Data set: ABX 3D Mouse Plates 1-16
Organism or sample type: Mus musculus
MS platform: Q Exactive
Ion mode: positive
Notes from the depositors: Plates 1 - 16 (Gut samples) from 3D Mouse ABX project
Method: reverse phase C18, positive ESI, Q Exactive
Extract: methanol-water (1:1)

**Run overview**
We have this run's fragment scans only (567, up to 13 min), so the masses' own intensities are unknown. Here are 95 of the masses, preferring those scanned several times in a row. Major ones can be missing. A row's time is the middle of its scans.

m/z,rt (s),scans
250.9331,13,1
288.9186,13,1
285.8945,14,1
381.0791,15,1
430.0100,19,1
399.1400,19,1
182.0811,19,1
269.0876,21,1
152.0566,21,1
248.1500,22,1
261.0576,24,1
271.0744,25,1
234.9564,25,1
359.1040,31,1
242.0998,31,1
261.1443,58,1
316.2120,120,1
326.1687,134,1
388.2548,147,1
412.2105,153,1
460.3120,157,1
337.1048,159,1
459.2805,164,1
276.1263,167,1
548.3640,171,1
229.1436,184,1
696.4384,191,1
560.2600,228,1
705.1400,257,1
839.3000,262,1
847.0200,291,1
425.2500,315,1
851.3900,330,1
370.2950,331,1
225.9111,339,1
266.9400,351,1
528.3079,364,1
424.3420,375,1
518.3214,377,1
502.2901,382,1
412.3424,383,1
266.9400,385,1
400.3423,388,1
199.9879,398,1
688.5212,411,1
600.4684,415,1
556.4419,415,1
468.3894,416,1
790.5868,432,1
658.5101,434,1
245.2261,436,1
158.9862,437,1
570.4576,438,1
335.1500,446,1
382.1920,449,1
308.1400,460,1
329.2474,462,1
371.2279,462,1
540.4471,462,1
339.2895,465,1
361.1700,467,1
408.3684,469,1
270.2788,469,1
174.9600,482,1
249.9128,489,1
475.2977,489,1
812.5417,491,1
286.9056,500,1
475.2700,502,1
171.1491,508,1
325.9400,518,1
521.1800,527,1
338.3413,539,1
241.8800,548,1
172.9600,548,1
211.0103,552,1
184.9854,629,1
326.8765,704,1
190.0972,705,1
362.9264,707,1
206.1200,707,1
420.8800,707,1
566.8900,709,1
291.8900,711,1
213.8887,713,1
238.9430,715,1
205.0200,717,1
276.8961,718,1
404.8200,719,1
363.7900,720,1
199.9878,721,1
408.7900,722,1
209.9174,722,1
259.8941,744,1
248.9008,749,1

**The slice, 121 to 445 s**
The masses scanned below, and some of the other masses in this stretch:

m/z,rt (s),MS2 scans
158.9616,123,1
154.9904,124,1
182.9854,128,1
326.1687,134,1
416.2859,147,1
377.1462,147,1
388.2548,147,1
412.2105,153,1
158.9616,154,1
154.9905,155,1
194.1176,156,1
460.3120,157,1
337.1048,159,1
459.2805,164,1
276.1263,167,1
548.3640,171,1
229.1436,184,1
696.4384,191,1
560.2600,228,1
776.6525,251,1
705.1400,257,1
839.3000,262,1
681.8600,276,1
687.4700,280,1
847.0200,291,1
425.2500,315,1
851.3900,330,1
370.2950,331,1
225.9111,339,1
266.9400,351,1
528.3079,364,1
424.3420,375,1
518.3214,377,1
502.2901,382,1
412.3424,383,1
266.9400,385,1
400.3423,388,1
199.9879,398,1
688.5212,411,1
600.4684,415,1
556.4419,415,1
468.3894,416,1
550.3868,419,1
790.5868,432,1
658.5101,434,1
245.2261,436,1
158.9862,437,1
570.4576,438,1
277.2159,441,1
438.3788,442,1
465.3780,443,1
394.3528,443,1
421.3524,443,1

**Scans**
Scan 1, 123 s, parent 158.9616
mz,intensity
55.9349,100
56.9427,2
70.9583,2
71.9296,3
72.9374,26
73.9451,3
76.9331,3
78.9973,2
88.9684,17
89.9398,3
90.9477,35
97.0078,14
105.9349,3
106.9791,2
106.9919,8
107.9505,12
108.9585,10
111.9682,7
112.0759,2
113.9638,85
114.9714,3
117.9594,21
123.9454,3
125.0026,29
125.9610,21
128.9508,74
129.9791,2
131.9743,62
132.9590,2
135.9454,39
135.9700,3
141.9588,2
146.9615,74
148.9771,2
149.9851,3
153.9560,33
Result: Reads as salt cluster ion.

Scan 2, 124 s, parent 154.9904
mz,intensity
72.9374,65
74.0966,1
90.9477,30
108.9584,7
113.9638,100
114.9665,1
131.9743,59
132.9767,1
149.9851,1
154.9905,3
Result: Reads as inorganic or metal-containing ion.

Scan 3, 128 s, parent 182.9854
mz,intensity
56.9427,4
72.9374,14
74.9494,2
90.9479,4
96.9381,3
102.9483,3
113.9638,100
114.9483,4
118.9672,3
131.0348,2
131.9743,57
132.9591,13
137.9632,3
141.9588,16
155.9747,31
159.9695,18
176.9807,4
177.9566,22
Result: Reads as inorganic or metal-containing ion.

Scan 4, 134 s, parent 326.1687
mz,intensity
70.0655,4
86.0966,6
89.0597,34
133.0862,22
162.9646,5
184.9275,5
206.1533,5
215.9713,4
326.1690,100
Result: Best ion formula, uncertain: C13H25N3NaO5+. A better scan would help confirm this.
Annotated peaks: 70.0655 = C4H8N+; 86.0966 = C5H12N+; 89.0597 = C4H9O2+; 133.0862 = C6H13O3+; 326.1690 = C13H25N3NaO5+ (precursor)

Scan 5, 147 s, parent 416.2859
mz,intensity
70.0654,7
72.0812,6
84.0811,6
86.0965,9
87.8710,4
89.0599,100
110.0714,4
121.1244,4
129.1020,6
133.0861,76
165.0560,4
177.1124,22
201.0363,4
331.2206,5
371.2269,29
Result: Ion C18H42NO9+, likely [M+NH4]+ of C18H38O9; structure open. Likely class: Organooxygen compounds.
Structure candidates for C18H38O9 [M+NH4]+, most likely first: 3,6,9,12,15,18,21,24-octaoxahexacosan-1-ol, CCOCCOCCOCCOCCOCCOCCOCCOCCO (0.41); not listed (0.59)
Annotated peaks: 89.0599 = C4H9O2+; 133.0861 = C6H13O3+; 177.1124 = C8H17O4+; 371.2269 = C16H35O9+ (C2H7N lost)

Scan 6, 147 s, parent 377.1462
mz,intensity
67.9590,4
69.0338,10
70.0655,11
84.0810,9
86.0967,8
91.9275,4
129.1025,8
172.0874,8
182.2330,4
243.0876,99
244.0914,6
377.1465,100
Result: [M+H]+ of C17H20N4O6, probably Riboflavin, Cc1cc2nc3c(=O)[nH]c(=O)nc-3n(CC(O)C(O)C(O)CO)c2cc1C. Likely class: Pteridines and derivatives.
Structure candidates for C17H20N4O6 [M+H]+, most likely first: Riboflavin, Cc1cc2nc3c(=O)[nH]c(=O)nc-3n(CC(O)C(O)C(O)CO)c2cc1C (0.85); not listed (0.15)
Annotated peaks: 69.0338 = C4H5O+; 70.0655 = C4H8N+; 84.0810 = C5H10N+; 86.0967 = C5H12N+; 129.1025 = C6H13N2O+; 172.0874 = C10H10N3+; 377.1465 = C17H21N4O6+ (precursor)

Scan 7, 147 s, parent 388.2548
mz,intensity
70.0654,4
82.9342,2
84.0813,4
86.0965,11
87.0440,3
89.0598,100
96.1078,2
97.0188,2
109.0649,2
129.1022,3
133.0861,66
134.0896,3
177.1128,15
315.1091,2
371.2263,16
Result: [M+NH4]+ of C16H34O9, probably Octaethylene glycol, OCCOCCOCCOCCOCCOCCOCCOCCO. Likely class: Organooxygen compounds.
Structure candidates for C16H34O9 [M+NH4]+, most likely first: Octaethylene glycol, OCCOCCOCCOCCOCCOCCOCCOCCO (0.90); not listed (0.10)
Annotated peaks: 89.0598 = C4H9O2+ (piece *CCOCCO); 133.0861 = C6H13O3+ (piece *CCOCCOCCO); 177.1128 = C8H17O4+ (piece *CCOCCOCCOCCO); 371.2263 = C16H35O9+ (NH3 lost)

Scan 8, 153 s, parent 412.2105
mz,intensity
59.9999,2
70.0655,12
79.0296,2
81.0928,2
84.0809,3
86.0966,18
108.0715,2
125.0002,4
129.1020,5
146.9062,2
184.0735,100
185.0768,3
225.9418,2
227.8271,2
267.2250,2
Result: Ion C17H35NO8P+, likely [M+H]+ of C17H34NO8P; structure open. Likely class: Glycerophospholipids.
Annotated peaks: 70.0655 = C4H8N+; 86.0966 = C5H12N+; 125.0002 = C2H6O4P+; 184.0735 = C5H15NO4P+

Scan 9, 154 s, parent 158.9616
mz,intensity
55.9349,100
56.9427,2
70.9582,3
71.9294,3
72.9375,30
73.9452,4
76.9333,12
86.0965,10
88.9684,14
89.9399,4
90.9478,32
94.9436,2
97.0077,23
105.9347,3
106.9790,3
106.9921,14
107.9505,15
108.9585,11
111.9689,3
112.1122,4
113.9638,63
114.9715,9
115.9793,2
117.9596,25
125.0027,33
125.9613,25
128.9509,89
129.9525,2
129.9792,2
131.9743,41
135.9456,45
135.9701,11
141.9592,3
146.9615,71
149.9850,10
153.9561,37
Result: Reads as salt cluster ion.

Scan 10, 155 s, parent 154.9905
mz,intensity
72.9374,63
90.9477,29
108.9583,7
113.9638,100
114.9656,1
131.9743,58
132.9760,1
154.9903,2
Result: Reads as inorganic or metal-containing ion.

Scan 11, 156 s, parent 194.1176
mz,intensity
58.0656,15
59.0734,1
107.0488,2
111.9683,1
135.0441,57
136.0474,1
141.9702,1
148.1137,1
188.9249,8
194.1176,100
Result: Tentatively (4-carboxyphenyl)methyl-trimethylazanium, C[N+](C)(C)Cc1ccc(C(=O)O)cc1 (C11H16NO2, [M]+).
Structure candidates for C11H16NO2 [M]+, most likely first: (4-carboxyphenyl)methyl-trimethylazanium, C[N+](C)(C)Cc1ccc(C(=O)O)cc1 (0.57); (3-carboxyphenyl)methyl-trimethylazanium, C[N+](C)(C)Cc1cccc(C(=O)O)c1 (0.06); not listed (0.37)
Annotated peaks: 58.0656 = C3H8N+; 135.0441 = C8H7O2+ (C3H9N lost); 194.1176 = C11H16NO2+ (precursor)

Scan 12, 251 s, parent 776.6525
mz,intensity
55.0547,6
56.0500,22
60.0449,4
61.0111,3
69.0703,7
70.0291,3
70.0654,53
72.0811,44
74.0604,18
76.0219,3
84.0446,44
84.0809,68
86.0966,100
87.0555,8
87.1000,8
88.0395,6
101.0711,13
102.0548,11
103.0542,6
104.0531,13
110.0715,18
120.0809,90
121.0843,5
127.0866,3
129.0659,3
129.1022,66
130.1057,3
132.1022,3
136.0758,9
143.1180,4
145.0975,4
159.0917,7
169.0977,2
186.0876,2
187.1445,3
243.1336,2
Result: Low-mass fragments fit 159.0917 C10H11N2+, 136.0758 C8H10NO+, 129.1022 C6H13N2O+, 120.0809 C8H10N+, 110.0715 C5H8N3+, 103.0542 C8H7+, 102.0548 C4H8NO2+, 101.0711 C4H9N2O+, 88.0395 C3H6NO2+, 87.0555 C3H7N2O+, 86.0966 C5H12N+, 84.0809 C5H10N+, 84.0446 C4H6NO+, 74.0604 C3H8NO+, 72.0811 C4H10N+, 70.0654 C4H8N+, 69.0703 C5H9+, 56.0500 C3H6N+, 55.0547 C4H7+.

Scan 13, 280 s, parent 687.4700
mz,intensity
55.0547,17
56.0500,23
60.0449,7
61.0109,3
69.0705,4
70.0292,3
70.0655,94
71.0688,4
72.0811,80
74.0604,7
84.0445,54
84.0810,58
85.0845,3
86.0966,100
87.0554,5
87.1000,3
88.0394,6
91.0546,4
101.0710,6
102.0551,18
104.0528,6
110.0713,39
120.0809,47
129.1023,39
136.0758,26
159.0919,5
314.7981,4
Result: Low-mass fragments fit 159.0919 C10H11N2+, 136.0758 C8H10NO+, 129.1023 C6H13N2O+, 120.0809 C8H10N+, 110.0713 C5H8N3+, 102.0551 C4H8NO2+, 101.0710 C4H9N2O+, 88.0394 C3H6NO2+, 87.0554 C3H7N2O+, 86.0966 C5H12N+, 84.0810 C5H10N+, 84.0445 C4H6NO+, 74.0604 C3H8NO+, 72.0811 C4H10N+, 70.0655 C4H8N+, 60.0449 C2H6NO+, 56.0500 C3H6N+, 55.0547 C4H7+.

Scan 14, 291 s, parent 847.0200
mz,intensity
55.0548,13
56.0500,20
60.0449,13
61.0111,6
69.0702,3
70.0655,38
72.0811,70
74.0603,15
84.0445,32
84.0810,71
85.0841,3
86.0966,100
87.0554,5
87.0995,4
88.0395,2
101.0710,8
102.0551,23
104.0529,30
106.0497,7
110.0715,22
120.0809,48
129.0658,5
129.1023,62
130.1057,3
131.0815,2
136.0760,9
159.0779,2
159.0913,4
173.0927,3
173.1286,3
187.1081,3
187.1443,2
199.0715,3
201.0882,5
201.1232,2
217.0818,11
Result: Low-mass fragments fit 136.0760 C8H10NO+, 129.1023 C6H13N2O+, 120.0809 C8H10N+, 110.0715 C5H8N3+, 106.0497 C3H8NO3+, 102.0551 C4H8NO2+, 101.0710 C4H9N2O+, 86.0966 C5H12N+, 84.0810 C5H10N+, 84.0445 C4H6NO+, 74.0603 C3H8NO+, 72.0811 C4H10N+, 70.0655 C4H8N+, 60.0449 C2H6NO+, 56.0500 C3H6N+, 55.0548 C4H7+.

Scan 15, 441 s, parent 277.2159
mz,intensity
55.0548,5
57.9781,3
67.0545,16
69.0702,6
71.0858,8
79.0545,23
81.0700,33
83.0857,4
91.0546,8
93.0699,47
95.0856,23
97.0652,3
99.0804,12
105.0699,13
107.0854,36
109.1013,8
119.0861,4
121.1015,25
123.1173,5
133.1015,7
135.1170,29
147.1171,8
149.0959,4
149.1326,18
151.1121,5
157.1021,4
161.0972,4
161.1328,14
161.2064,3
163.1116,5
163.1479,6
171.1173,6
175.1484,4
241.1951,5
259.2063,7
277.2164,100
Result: Ion formula C18H29O2+; adduct and structure open.
Annotated peaks: 55.0548 = C4H7+; 67.0545 = C5H7+; 69.0702 = C5H9+; 71.0858 = C5H11+; 79.0545 = C6H7+; 81.0700 = C6H9+; 83.0857 = C6H11+; 91.0546 = C7H7+; 93.0699 = C7H9+; 95.0856 = C7H11+; 97.0652 = C6H9O+; 99.0804 = C6H11O+; 105.0699 = C8H9+; 107.0854 = C8H11+; 109.1013 = C8H13+; 119.0861 = C9H11+; 121.1015 = C9H13+; 123.1173 = C9H15+; 133.1015 = C10H13+; 135.1170 = C10H15+; 147.1171 = C11H15+; 149.0959 = C10H13O+; 149.1326 = C11H17+; 151.1121 = C10H15O+; 161.0972 = C11H13O+; 161.1328 = C12H17+; 163.1116 = C11H15O+; 163.1479 = C12H19+; 175.1484 = C13H19+; 241.1951 = C18H25+ (2 H2O lost); 259.2063 = C18H27O+ (H2O lost); 277.2164 = C18H29O2+ (precursor)

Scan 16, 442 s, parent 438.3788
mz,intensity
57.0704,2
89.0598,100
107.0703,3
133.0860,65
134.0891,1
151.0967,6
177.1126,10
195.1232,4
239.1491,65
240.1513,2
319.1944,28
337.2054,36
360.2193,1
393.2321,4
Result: Ion C23H52NO6+, likely [M+NH4]+ of C23H48O6; structure open. Likely class: Organooxygen compounds.
Structure candidates for C23H48O6 [M+NH4]+, most likely first: 2-[2-[2-[2-(2-tridecoxyethoxy)ethoxy]ethoxy]ethoxy]ethanol, CCCCCCCCCCCCCOCCOCCOCCOCCOCCO (0.14); CCCCCCCCCCCC(C)OCCOCCOCCOCCOCCO (in silico) (0.09); CCCCCCCC(CCCCC)OCCOCCOCCOCCOCCO (0.03); not listed (0.74)
Annotated peaks: 151.0967 = C6H15O4+; 239.1491 = C10H23O6+

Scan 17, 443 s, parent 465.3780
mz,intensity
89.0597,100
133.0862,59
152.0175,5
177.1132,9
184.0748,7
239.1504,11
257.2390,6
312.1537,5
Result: Ion C25H53O7+, likely [M+H]+ of C25H52O7; structure open. Likely class: Organooxygen compounds.
Structure candidates for C25H52O7 [M+H]+, most likely first: CCCCCCCCCCCCCOCCOCCOCCOCCOCCOCCO (0.18); CCCCCCCCCCCC(C)OCCOCCOCCOCCOCCOCCO (in silico) (0.09); not listed (0.73)

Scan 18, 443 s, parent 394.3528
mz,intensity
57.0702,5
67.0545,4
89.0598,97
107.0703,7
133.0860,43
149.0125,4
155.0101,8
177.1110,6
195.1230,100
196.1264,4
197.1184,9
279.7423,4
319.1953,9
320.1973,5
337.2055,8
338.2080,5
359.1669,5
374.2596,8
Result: Ion C21H48NO5+, likely [M+NH4]+ of C21H44O5; structure open. Likely class: Organooxygen compounds.
Structure candidates for C21H44O5 [M+NH4]+, most likely first: 2-[2-[2-(2-tridecoxyethoxy)ethoxy]ethoxy]ethanol, CCCCCCCCCCCCCOCCOCCOCCOCCO (0.13); 2-[2-[2-(2-tridecan-7-yloxyethoxy)ethoxy]ethoxy]ethanol, CCCCCCC(CCCCCC)OCCOCCOCCOCCO (0.06); CCCCCCCCCCCC(C)OCCOCCOCCOCCO (in silico) (0.04); not listed (0.77)
Annotated peaks: 57.0702 = C4H9+; 67.0545 = C5H7+; 107.0703 = C4H11O3+; 195.1230 = C8H19O5+

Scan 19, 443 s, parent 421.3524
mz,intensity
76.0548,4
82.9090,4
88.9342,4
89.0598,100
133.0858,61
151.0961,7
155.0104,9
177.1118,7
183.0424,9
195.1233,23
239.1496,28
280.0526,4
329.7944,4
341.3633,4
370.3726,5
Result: Comes out with scan 16, and together they fit one molecule, C23H48O6, as [M+NH4]+ there and [M+H]+ here. So this ion is probably C23H49O6+.
Structure candidates for C23H48O6 [M+H]+, most likely first: 2-[2-[2-[2-(2-tridecoxyethoxy)ethoxy]ethoxy]ethoxy]ethanol, CCCCCCCCCCCCCOCCOCCOCCOCCOCCO (0.12); CCCCCCCCCCCC(C)OCCOCCOCCOCCOCCO (in silico) (0.03); not listed (0.85)
Annotated peaks: 151.0961 = C6H15O4+; 195.1233 = C8H19O5+; 239.1496 = C10H23O6+

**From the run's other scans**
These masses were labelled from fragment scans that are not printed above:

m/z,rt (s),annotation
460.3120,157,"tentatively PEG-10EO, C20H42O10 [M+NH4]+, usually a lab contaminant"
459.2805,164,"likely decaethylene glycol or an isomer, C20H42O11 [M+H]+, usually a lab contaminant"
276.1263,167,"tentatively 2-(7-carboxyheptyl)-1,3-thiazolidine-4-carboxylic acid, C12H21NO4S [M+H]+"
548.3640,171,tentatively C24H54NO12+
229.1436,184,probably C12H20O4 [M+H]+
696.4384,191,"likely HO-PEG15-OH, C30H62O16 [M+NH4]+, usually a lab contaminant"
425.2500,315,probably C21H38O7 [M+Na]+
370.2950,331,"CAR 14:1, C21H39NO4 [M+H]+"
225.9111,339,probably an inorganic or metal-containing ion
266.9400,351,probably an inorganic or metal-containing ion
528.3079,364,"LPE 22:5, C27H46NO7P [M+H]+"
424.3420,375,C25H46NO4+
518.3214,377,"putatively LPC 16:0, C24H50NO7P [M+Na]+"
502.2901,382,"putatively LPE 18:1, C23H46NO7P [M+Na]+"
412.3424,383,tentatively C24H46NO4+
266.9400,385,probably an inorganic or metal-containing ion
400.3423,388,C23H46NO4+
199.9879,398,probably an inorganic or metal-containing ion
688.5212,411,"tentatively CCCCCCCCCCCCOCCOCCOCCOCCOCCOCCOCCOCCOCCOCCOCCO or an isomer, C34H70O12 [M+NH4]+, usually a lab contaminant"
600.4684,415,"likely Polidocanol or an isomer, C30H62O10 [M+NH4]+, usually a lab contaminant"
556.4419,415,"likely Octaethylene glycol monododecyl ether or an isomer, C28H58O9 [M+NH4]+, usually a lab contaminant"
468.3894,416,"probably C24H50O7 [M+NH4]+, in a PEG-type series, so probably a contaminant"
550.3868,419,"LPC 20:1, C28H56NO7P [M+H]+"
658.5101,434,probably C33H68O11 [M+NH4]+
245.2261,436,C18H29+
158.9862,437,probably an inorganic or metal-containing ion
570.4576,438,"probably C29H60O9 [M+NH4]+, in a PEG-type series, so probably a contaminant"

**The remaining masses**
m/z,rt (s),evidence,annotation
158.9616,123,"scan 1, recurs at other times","probably a salt cluster ion (perhaps background, or a peak's tail)"
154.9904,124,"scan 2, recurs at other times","probably an inorganic or metal-containing ion (perhaps background, or a peak's tail)"
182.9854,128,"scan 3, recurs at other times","probably an inorganic or metal-containing ion (perhaps background, or a peak's tail)"
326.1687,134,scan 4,tentatively C13H25N3NaO5+
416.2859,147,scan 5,probably C18H38O9 [M+NH4]+
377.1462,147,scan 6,"likely Riboflavin, C17H20N4O6 [M+H]+"
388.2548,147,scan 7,"likely Octaethylene glycol, C16H34O9 [M+NH4]+, usually a lab contaminant"
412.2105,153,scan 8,probably C17H34NO8P [M+H]+
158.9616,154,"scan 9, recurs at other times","probably a salt cluster ion (perhaps background, or a peak's tail)"
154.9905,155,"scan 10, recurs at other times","probably an inorganic or metal-containing ion (perhaps background, or a peak's tail)"
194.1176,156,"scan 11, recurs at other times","tentatively (4-carboxyphenyl)methyl-trimethylazanium, C11H16NO2 [M]+, usually a lab contaminant (perhaps background, or a peak's tail)"
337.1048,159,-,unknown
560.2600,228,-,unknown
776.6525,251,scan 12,unknown
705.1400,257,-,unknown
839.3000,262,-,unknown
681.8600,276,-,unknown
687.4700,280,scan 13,unknown
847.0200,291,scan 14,unknown
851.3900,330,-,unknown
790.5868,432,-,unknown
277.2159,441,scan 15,C18H29O2+
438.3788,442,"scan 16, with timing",probably [M+NH4]+ of the molecule that gives 421.3524 (C23H48O6)
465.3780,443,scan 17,probably C25H52O7 [M+H]+
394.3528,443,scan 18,"probably C21H44O5 [M+NH4]+, in a PEG-type series, so probably a contaminant"
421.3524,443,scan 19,probably C23H48O6 [M+H]+

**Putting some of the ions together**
- At 443 s, 2 masses probably come from one molecule, C23H48O6: 421.3524 [M+H]+ and 438.3788 [M+NH4]+.